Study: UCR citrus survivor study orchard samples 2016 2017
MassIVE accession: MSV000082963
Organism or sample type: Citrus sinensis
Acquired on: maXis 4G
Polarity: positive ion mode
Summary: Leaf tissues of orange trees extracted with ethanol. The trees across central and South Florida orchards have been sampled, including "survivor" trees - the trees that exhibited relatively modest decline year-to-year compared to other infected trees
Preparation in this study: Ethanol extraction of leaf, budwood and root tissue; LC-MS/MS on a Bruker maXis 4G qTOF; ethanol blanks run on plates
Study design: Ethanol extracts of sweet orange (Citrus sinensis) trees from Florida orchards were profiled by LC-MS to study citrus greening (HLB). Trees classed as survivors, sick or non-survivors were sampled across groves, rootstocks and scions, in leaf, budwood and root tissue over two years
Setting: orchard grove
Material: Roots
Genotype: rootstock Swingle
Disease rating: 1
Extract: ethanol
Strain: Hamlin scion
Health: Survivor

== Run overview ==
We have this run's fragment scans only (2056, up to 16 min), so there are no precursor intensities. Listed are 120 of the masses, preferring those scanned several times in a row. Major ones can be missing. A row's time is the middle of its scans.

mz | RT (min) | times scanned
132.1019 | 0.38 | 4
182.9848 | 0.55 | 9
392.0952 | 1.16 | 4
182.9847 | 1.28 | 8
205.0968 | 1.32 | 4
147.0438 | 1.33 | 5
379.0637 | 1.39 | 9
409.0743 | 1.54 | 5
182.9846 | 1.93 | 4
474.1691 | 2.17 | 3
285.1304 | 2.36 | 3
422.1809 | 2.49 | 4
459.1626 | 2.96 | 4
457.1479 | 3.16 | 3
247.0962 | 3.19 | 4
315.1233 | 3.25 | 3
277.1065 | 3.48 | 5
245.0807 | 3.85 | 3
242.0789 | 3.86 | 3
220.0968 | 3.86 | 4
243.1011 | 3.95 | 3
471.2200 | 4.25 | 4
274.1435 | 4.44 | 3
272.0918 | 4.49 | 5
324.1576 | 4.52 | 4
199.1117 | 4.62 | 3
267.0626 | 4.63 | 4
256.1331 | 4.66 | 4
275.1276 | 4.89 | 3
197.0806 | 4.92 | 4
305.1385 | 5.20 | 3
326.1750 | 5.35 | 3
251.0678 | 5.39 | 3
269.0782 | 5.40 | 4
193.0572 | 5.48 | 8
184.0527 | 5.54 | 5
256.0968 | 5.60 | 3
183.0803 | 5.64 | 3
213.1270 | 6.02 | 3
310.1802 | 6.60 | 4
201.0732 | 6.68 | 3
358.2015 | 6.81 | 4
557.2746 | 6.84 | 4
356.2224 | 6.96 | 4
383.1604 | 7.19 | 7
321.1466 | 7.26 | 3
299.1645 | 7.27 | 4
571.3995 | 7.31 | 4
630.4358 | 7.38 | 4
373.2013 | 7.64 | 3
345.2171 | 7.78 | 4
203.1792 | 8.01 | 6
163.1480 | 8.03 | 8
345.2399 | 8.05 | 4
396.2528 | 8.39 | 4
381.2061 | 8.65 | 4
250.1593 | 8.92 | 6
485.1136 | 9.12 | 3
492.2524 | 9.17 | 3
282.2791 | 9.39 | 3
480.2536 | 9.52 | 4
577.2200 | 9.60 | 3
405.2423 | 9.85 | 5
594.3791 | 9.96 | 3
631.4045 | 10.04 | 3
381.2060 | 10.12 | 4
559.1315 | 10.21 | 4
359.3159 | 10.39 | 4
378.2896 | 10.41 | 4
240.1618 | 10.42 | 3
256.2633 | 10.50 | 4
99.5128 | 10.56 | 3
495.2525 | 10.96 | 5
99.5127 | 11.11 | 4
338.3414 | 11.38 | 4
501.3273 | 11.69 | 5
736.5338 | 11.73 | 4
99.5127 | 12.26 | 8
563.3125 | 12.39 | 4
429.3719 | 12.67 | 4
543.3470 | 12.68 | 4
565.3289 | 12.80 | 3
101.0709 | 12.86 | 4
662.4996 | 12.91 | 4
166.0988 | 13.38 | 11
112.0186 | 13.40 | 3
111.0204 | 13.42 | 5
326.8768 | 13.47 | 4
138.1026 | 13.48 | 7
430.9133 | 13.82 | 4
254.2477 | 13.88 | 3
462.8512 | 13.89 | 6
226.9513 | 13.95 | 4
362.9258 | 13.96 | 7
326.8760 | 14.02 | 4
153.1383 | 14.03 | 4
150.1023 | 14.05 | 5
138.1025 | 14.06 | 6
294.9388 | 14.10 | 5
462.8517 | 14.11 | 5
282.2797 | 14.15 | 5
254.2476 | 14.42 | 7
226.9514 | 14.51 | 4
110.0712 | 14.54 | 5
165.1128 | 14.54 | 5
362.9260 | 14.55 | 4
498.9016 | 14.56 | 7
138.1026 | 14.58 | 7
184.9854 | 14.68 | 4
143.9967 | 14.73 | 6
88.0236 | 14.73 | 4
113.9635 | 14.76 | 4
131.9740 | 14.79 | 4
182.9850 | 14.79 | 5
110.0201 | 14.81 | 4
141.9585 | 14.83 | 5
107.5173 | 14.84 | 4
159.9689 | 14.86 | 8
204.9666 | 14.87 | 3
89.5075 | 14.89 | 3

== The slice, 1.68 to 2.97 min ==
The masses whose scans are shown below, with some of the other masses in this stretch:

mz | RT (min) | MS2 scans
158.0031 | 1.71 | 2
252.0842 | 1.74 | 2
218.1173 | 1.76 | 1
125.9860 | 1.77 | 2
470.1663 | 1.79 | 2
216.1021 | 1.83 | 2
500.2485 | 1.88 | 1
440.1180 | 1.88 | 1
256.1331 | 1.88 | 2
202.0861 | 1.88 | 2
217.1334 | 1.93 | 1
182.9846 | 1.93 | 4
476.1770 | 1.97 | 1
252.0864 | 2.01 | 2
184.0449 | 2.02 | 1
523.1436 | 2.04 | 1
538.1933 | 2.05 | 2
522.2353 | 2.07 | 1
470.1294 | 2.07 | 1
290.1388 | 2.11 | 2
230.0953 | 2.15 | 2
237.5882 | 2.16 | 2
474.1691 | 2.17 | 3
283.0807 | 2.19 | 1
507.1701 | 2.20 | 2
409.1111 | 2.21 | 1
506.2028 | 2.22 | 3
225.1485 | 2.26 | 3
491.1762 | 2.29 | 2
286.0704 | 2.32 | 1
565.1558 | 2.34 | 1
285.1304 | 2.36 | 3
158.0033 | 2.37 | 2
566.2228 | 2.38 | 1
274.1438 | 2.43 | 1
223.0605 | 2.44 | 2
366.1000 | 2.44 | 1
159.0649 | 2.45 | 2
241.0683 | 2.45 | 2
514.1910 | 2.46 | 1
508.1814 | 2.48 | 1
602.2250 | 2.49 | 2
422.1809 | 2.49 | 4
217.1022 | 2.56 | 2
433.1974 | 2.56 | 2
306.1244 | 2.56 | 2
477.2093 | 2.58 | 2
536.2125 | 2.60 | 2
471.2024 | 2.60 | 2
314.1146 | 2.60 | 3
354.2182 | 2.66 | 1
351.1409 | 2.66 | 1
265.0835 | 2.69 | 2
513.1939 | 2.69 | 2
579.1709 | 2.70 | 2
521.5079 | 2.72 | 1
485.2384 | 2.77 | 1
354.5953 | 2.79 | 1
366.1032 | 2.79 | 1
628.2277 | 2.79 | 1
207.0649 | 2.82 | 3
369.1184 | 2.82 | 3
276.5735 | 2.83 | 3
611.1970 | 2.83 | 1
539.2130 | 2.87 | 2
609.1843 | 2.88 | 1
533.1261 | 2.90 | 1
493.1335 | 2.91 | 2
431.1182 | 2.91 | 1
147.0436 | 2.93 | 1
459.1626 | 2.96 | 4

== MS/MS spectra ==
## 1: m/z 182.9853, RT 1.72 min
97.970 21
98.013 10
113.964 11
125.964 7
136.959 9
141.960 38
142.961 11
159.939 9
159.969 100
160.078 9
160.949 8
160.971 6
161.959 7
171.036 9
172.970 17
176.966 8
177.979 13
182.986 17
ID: Reads as inorganic or metal-containing ion.

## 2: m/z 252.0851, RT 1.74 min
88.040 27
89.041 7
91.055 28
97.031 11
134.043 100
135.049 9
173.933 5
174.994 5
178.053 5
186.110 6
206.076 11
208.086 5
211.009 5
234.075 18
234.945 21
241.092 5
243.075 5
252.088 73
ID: The ion is C12H14NO5+. This scan alone may not settle the call.

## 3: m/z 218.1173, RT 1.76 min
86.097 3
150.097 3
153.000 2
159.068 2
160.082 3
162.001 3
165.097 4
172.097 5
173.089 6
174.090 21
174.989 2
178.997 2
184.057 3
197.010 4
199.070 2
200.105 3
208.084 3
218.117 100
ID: Likely formula C13H15NO2 ([M+H]+, ion C13H16NO2+).

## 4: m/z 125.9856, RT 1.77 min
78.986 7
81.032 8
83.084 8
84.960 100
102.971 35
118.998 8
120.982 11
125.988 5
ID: Likely calcium adduct ion: CaC3H4NO2+.

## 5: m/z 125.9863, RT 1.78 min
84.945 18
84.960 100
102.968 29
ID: Likely calcium adduct ion: CaC3H4NO2+. This scan alone may not settle the call.

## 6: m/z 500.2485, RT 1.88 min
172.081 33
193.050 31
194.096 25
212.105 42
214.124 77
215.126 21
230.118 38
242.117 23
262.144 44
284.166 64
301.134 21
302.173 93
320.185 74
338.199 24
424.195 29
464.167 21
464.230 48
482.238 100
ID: Likely formula C24H37NO10 ([M+H]+, ion C24H38NO10+). This scan alone may not settle the call.
Peak formulas, by exact mass: m/z 482.238 C24H36NO9+ (loss of H2O); m/z 464.230 C24H34NO8+ (loss of 2 H2O); m/z 424.195 C21H30NO8+ (loss of C3H8O2); m/z 320.185 C18H26NO4+; m/z 302.173 C18H24NO3+; m/z 262.144 C15H20NO3+; m/z 242.117 C15H16NO2+; m/z 230.118 C14H16NO2+; m/z 214.124 C14H16NO+; m/z 194.096 C14H12N+; m/z 193.050 C10H9O4+

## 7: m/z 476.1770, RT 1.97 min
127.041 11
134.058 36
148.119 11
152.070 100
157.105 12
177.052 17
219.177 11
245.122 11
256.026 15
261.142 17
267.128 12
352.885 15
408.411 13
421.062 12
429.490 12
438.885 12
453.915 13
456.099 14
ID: The ion is C20H30NO12+. This scan alone may not settle the call.

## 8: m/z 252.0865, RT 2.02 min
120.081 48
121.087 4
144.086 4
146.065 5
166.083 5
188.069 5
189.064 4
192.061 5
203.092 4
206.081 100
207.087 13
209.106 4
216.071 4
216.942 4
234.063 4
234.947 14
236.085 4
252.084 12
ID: Likely formula C12H13NO5 ([M+H]+, ion C12H14NO5+). Likely class: Carboxylic acids and derivatives.
Ranked candidates for C12H13NO5 [M+H]+: n-carboxyacetyl-d-phenylalanine, O=C(O)CC(=O)NC(Cc1ccccc1)C(=O)O, p=0.36; O=C(CO)C(=O)NC(Cc1ccccc1)C(=O)O (in silico), p=0.04; something else, p=0.60
Peak formulas, by exact mass: m/z 252.084 C12H14NO5+ (precursor); m/z 206.081 C11H12NO3+ (loss of CH2O2); m/z 188.069 C11H10NO2+ (loss of CH2O2 + H2O); m/z 120.081 C8H10N+

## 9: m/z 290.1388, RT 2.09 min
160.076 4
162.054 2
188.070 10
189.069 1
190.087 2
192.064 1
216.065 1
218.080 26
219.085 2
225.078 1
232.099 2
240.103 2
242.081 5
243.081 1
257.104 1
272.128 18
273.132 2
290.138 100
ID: Likely formula C16H19NO4 ([M+H]+, ion C16H20NO4+). Likely class: Quinolines and derivatives.
Ranked candidates for C16H19NO4 [M+H]+: Balfourodine, COc1cccc2c(=O)c3c(n(C)c12)OC(C(C)(C)O)C3, p=0.12; COc1cccc2c3c(c(=O)n(C)c12)CC(C(C)(C)O)O3, p=0.12; COc1c2c(nc3c(OC)cccc13)OC(C)(C)C(O)C2, p=0.07; COc1c2c(nc3c(OC)cccc13)OC(C(C)(C)O)C2, p=0.04; something else, p=0.65
Peak formulas, by exact mass: m/z 290.138 C16H20NO4+ (precursor); m/z 272.128 C16H18NO3+ (loss of H2O); m/z 242.081 C14H12NO3+; m/z 240.103 C15H14NO2+; m/z 218.080 C12H12NO3+ (loss of C4H8O); m/z 216.065 C12H10NO3+ (loss of C4H10O); m/z 192.064 C10H10NO3+ (loss of C6H10O); m/z 190.087 C11H12NO2+; m/z 188.070 C11H10NO2+; m/z 162.054 C9H8NO2+; m/z 160.076 C10H10NO+

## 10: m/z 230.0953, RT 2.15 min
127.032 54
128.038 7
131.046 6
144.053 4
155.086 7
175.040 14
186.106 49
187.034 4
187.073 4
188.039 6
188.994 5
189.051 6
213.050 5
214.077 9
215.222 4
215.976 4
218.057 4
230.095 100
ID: Losses from the precursor: CO2 to 186.106. By mass alone: 155.086 C12H11+. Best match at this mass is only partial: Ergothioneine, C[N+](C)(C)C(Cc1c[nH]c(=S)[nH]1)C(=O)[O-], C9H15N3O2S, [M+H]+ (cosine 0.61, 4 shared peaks).

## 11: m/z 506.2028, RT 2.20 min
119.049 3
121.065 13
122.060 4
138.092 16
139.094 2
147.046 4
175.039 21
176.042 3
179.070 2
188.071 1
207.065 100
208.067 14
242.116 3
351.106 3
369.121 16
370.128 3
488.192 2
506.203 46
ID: Likely formula C25H31NO10 ([M+H]+, ion C25H32NO10+).
Ranked candidates for C25H31NO10 [M+H]+: COc1cc(C=CC(=O)OCC2OC(Oc3ccc(CCN)cc3)C(O)C(O)C2O)cc(OC)c1O (in silico), p=0.19; something else, p=0.81
Peak formulas, by exact mass: m/z 506.203 C25H32NO10+ (precursor); m/z 207.065 C11H11O4+; m/z 175.039 C10H7O3+; m/z 138.092 C8H12NO+; m/z 121.065 C8H9O+

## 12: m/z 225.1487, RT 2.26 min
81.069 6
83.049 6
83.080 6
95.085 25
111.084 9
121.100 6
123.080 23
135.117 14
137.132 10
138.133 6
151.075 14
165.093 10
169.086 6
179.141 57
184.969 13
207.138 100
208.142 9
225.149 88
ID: The ion is C13H21O3+. Possibly formed in the source.
Peak formulas, by exact mass: m/z 225.149 C13H21O3+ (precursor); m/z 207.138 C13H19O2+ (loss of H2O); m/z 179.141 C12H19O+ (loss of CH2O2); m/z 169.086 C9H13O3+ (loss of C4H8); m/z 151.075 C9H11O2+ (loss of C4H10O); m/z 137.132 C10H17+ (loss of C3H4O3); m/z 135.117 C10H15+ (loss of C3H6O3); m/z 123.080 C8H11O+; m/z 121.100 C9H13+; m/z 95.085 C7H11+; m/z 83.049 C5H7O+; m/z 81.069 C6H9+

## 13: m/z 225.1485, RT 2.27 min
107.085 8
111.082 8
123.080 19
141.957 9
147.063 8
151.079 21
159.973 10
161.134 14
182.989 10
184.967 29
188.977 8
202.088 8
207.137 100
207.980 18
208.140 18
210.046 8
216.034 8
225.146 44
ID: The ion is C13H21O3+.
Ranked candidates for C13H20O3 [M+H]+: Cadopherone A, CCC(C)C1=C2C(=O)OC(C)C(C)C2CO1, p=0.06; Cadopherone D, CCC(C)C1=C2C(=O)OCC2C(C)C(C)O1, p=0.05; something else, p=0.89
Peak formulas, by exact mass: m/z 225.146 C13H21O3+ (precursor); m/z 207.137 C13H19O2+ (loss of H2O); m/z 123.080 C8H11O+; m/z 107.085 C8H11+

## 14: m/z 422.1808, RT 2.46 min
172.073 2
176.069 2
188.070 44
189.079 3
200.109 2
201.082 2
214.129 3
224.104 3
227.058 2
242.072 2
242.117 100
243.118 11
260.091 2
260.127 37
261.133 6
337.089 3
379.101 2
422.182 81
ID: Likely formula C21H27NO8 ([M+H]+, ion C21H28NO8+). Likely class: Quinolines and derivatives.
Peak formulas, by exact mass: m/z 422.182 C21H28NO8+ (precursor); m/z 260.127 C15H18NO3+; m/z 242.117 C15H16NO2+; m/z 188.070 C11H10NO2+

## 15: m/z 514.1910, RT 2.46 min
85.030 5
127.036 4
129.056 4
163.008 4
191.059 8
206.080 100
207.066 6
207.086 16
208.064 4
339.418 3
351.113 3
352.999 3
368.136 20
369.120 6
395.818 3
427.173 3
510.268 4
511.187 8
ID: Likely formula C23H31NO12 ([M+H]+, ion C23H32NO12+). Likely class: Quinolines and derivatives.
Ranked candidates for C23H31NO12 [M+H]+: COc1cc(=O)n(C)c2c(OC3OC(COC4OC(C)C(O)C(O)C4O)C(O)C(O)C3O)cccc12 (in silico), p=0.14; something else, p=0.86
Peak formulas, by exact mass: m/z 368.136 C17H22NO8+; m/z 207.066 C11H11O4+; m/z 206.080 C11H12NO3+

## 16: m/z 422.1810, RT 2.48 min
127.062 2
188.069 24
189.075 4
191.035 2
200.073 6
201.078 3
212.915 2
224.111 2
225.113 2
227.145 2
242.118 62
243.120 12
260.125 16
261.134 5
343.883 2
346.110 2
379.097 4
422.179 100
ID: Likely formula C21H27NO8 ([M+H]+, ion C21H28NO8+). Likely class: Quinolines and derivatives.
Peak formulas, by exact mass: m/z 422.179 C21H28NO8+ (precursor); m/z 261.134 C12H21O6+; m/z 242.118 C15H16NO2+; m/z 188.069 C11H10NO2+

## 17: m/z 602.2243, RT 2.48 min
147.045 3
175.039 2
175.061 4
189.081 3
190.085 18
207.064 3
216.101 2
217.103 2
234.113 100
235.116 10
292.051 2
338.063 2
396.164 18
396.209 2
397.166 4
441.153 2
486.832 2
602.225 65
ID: Best ion formula, uncertain: C30H36NO12+.
Peak formulas, by exact mass: m/z 602.225 C30H36NO12+ (precursor); m/z 396.164 C19H26NO8+; m/z 234.113 C13H16NO3+; m/z 190.085 C11H12NO2+

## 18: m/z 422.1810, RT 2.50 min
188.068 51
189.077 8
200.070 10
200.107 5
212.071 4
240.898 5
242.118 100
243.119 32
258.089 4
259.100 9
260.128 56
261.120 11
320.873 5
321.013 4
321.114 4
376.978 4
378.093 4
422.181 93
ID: Likely formula C21H27NO8 ([M+H]+, ion C21H28NO8+). Likely class: Quinolines and derivatives.
Peak formulas, by exact mass: m/z 422.181 C21H28NO8+ (precursor); m/z 321.114 C20H17O4+; m/z 260.128 C15H18NO3+; m/z 242.118 C15H16NO2+; m/z 212.071 C13H10NO2+; m/z 200.107 C13H14NO+; m/z 200.070 C12H10NO2+; m/z 189.077 C8H13O5+

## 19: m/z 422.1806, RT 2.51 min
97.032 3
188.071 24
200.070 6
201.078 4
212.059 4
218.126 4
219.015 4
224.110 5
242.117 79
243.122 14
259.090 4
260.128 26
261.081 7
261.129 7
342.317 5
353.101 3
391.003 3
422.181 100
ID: Likely formula C21H27NO8 ([M+H]+, ion C21H28NO8+). Likely class: Quinolines and derivatives.
Peak formulas, by exact mass: m/z 422.181 C21H28NO8+ (precursor); m/z 260.128 C15H18NO3+; m/z 242.117 C15H16NO2+; m/z 219.015 C7H7O8+; m/z 200.070 C12H10NO2+; m/z 188.071 C11H10NO2+

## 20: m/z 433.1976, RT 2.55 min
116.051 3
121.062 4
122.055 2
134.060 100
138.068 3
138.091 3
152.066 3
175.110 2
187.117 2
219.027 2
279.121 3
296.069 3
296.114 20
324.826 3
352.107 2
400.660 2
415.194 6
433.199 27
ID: Likely formula C22H28N2O7 ([M+H]+, ion C22H29N2O7+). Likely class: Benzene and substituted derivatives.
Ranked candidates for C22H28N2O7 [M+H]+: CNc1ccccc1C(=O)OCC1OC(Oc2ccc(CCN)cc2)C(O)C(O)C1O (in silico), p=0.19; something else, p=0.81
Peak formulas, by exact mass: m/z 433.199 C22H29N2O7+ (precursor); m/z 296.114 C14H18NO6+; m/z 134.060 C8H8NO+; m/z 121.062 C3H9N2O3+

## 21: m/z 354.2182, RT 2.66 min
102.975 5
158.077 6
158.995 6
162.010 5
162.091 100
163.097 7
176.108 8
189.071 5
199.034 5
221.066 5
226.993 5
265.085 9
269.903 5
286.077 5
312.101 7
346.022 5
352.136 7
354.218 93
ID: Likely formula C21H27N3O2 ([M+H]+, ion C21H28N3O2+).
Ranked candidates for C21H27N3O2 [M+H]+: N-[4-(3-benzamidopropylamino)butyl]benzamide, O=C(NCCCCNCCCNC(=O)c1ccccc1)c1ccccc1, p=0.20; N-[4-[3-aminopropyl(benzoyl)amino]butyl]benzamide, NCCCN(CCCCNC(=O)c1ccccc1)C(=O)c1ccccc1, p=0.03; something else, p=0.77
Peak formulas, by exact mass: m/z 354.218 C21H28N3O2+ (precursor); m/z 189.071 C15H9+; m/z 176.108 C11H14NO+; m/z 162.091 C10H12NO+

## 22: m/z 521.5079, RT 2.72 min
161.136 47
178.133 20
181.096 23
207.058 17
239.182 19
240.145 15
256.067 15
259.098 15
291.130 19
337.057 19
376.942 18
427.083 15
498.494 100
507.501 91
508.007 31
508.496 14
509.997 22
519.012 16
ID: No annotation.

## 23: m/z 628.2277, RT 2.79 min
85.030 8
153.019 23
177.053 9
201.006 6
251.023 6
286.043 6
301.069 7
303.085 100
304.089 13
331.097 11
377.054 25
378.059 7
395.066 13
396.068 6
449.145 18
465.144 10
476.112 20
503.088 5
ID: Hesperidin, COc1ccc(C2CC(=O)c3c(O)cc(OC4OC(COC5OC(C)C(O)C(O)C5O)C(O)C(O)C4O)cc3O2)cc1O or a close isomer (C28H34O15, [M+NH4]+).
Ranked candidates for C28H34O15 [M+NH4]+: Hesperidin, COc1ccc(C2CC(=O)c3c(O)cc(OC4OC(COC5OC(C)C(O)C(O)C5O)C(O)C(O)C4O)cc3O2)cc1O, p=0.35; Neohesperidin, COc1ccc(C2CC(=O)c3c(O)cc(OC4OC(CO)C(O)C(O)C4OC4OC(C)C(O)C(O)C4O)cc3O2)cc1O, p=0.11; Clematin, COc1cc(C2CC(=O)c3c(O)cc(OC4OC(COC5OC(C)C(O)C(O)C5O)C(O)C(O)C4O)cc3O2)ccc1O, p=0.04; something else, p=0.50
Peak formulas, by exact mass: m/z 377.054 C10H17O15+; m/z 331.097 C21H15O4+; m/z 303.085 C16H15O6+; m/z 301.069 C16H13O6+; m/z 177.053 C10H9O3+; m/z 153.019 C7H5O4+

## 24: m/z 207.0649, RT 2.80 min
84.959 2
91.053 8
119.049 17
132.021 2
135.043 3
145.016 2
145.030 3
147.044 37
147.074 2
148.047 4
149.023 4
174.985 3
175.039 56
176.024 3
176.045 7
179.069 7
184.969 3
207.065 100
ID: The ion is C11H11O4+. Likely class: Cinnamic acids and derivatives.
Peak formulas, by exact mass: m/z 207.065 C11H11O4+ (precursor); m/z 179.069 C10H11O3+ (loss of CO); m/z 175.039 C10H7O3+ (loss of CH4O); m/z 149.023 C8H5O3+ (loss of C3H6O); m/z 147.044 C9H7O2+ (loss of C2H4O2); m/z 135.043 C8H7O2+ (loss of C3H4O2); m/z 119.049 C8H7O+ (loss of C3H4O3); m/z 91.053 C7H7+

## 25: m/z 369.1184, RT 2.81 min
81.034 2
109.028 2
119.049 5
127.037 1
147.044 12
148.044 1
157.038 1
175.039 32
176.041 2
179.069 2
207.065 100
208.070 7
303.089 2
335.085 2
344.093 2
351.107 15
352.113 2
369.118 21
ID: The ion is C17H21O9+. Likely class: Cinnamic acids and derivatives.
Peak formulas, by exact mass: m/z 369.118 C17H21O9+ (precursor); m/z 351.107 C17H19O8+ (loss of H2O); m/z 207.065 C11H11O4+; m/z 175.039 C10H7O3+; m/z 147.044 C9H7O2+; m/z 119.049 C8H7O+

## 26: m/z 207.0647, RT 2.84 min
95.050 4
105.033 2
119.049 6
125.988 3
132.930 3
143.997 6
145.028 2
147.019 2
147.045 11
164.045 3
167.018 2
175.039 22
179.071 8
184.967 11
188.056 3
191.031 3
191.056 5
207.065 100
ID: The ion is C11H11O4+.
Peak formulas, by exact mass: m/z 207.065 C11H11O4+ (precursor); m/z 179.071 C10H11O3+ (loss of CO); m/z 175.039 C10H7O3+ (loss of CH4O); m/z 147.045 C9H7O2+ (loss of C2H4O2); m/z 145.028 C9H5O2+ (loss of C2H6O2); m/z 119.049 C8H7O+ (loss of C3H4O3); m/z 105.033 C7H5O+; m/z 95.050 C6H7O+

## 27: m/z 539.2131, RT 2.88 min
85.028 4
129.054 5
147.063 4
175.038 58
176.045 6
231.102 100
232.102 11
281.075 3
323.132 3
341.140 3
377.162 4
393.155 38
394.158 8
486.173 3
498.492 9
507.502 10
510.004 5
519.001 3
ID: Likely formula C26H34O12 ([M+H]+, ion C26H35O12+). Likely class: Coumarins and derivatives.
Ranked candidates for C26H34O12 [M+H]+: CC(C)=CCc1c(OC2OC(COC3OC(C)C(O)C(O)C3O)C(O)C(O)C2O)ccc2ccc(=O)oc12 (in silico), p=0.18; something else, p=0.82
Peak formulas, by exact mass: m/z 393.155 C20H25O8+; m/z 231.102 C14H15O3+; m/z 175.038 C10H7O3+; m/z 129.054 C6H9O3+; m/z 85.028 C4H5O2+

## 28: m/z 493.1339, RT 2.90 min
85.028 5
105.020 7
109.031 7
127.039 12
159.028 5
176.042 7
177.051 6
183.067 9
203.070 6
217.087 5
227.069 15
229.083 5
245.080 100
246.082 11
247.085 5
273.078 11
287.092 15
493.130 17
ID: The ion is C23H25O12+. Likely class: Coumarins and derivatives.
Peak formulas, by exact mass: m/z 493.130 C23H25O12+ (precursor); m/z 287.092 C16H15O5+; m/z 273.078 C15H13O5+; m/z 245.080 C14H13O4+; m/z 229.083 C14H13O3+; m/z 227.069 C14H11O3+; m/z 203.070 C12H11O3+; m/z 159.028 C6H7O5+; m/z 127.039 C6H7O3+; m/z 85.028 C4H5O2+

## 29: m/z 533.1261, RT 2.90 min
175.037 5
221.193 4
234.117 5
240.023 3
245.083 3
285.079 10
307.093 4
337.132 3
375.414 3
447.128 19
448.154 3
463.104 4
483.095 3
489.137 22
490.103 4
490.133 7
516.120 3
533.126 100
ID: The ion is C23H26NaO13+.
Peak formulas, by exact mass: m/z 533.126 C23H26NaO13+ (precursor); m/z 489.137 C22H26NaO11+ (loss of CO2); m/z 307.093 C17H16NaO4+; m/z 285.079 C9H17O10+; m/z 175.037 C8H8NaO3+

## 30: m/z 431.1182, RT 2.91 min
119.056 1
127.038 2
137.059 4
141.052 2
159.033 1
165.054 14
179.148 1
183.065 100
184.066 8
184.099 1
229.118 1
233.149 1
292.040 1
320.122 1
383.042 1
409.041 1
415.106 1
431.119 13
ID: Likely formula C18H22O12 ([M+H]+, ion C18H23O12+). Likely class: Organooxygen compounds.
Peak formulas, by exact mass: m/z 431.119 C18H23O12+ (precursor); m/z 183.065 C9H11O4+; m/z 165.054 C9H9O3+; m/z 137.059 C8H9O2+

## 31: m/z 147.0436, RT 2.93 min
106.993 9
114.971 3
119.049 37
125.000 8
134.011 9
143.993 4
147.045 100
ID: The ion is C9H7O2+.
Peak formulas, by exact mass: m/z 147.045 C9H7O2+ (precursor); m/z 119.049 C8H7O+ (loss of CO)

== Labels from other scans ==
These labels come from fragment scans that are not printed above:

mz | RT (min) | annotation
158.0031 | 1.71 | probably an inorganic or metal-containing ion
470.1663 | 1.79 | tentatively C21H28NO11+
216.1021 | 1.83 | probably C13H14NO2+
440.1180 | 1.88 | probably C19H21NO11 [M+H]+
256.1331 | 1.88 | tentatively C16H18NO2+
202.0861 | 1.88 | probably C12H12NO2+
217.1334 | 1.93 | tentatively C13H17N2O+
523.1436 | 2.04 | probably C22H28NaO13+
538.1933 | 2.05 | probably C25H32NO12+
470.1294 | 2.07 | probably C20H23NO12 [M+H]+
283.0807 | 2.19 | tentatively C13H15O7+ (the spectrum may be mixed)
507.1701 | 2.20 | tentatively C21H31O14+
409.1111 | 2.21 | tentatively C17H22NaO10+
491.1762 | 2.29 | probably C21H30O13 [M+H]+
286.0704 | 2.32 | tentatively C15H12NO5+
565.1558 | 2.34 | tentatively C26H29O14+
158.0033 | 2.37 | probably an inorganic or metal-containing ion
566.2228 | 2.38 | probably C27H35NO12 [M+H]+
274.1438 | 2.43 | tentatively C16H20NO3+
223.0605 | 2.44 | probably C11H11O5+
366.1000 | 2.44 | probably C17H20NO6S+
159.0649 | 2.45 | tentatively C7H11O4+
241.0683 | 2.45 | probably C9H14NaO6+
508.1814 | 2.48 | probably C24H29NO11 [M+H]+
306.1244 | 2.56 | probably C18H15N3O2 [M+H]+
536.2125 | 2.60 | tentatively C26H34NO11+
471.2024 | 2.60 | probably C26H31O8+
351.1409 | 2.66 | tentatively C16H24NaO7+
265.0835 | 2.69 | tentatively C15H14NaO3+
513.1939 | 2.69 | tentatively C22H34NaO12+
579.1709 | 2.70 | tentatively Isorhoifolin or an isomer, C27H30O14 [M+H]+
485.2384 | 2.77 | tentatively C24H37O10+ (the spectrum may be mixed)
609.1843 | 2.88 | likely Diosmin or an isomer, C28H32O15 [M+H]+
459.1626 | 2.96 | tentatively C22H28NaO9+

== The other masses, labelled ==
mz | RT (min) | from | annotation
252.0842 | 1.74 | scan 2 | probably C12H14NO5+
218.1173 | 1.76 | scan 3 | probably C13H15NO2 [M+H]+
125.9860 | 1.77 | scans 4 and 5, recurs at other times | probably a calcium adduct ion (perhaps background, or a peak's tail)
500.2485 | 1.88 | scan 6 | probably C24H37NO10 [M+H]+
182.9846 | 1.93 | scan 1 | probably an inorganic or metal-containing ion
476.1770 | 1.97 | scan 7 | probably C20H30NO12+
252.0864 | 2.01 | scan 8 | probably C12H13NO5 [M+H]+
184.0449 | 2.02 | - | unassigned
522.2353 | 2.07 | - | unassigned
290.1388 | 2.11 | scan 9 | probably C16H19NO4 [M+H]+
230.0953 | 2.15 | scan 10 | unassigned
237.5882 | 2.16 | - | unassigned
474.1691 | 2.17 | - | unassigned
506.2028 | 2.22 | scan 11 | probably C25H31NO10 [M+H]+
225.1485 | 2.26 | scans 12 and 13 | C13H21O3+
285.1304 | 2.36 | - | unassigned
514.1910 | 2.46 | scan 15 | probably C23H31NO12 [M+H]+
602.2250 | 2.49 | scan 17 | tentatively C30H36NO12+
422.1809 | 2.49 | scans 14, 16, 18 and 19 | probably C21H27NO8 [M+H]+
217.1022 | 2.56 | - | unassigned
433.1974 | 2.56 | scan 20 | probably C22H28N2O7 [M+H]+
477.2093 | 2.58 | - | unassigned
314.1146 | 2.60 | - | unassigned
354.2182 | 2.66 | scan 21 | probably C21H27N3O2 [M+H]+
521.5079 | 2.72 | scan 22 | unassigned
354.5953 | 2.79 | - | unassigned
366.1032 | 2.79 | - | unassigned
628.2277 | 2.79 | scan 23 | Hesperidin or an isomer, C28H34O15 [M+NH4]+
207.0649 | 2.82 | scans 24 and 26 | C11H11O4+
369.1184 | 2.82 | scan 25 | C17H21O9+
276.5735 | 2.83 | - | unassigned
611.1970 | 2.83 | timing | probably [M+H]+ of the molecule that gives 628.2277 (Hesperidin or an isomer)
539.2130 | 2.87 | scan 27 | probably C26H34O12 [M+H]+
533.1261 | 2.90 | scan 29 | C23H26NaO13+
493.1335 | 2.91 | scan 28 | C23H25O12+
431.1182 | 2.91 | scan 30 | probably C18H22O12 [M+H]+
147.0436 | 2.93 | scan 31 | C9H7O2+

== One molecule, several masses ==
- At 2.79 min, 2 masses probably come from one molecule, Hesperidin or an isomer (C28H34O15): 628.2277 [M+NH4]+ and 611.1970 [M+H]+.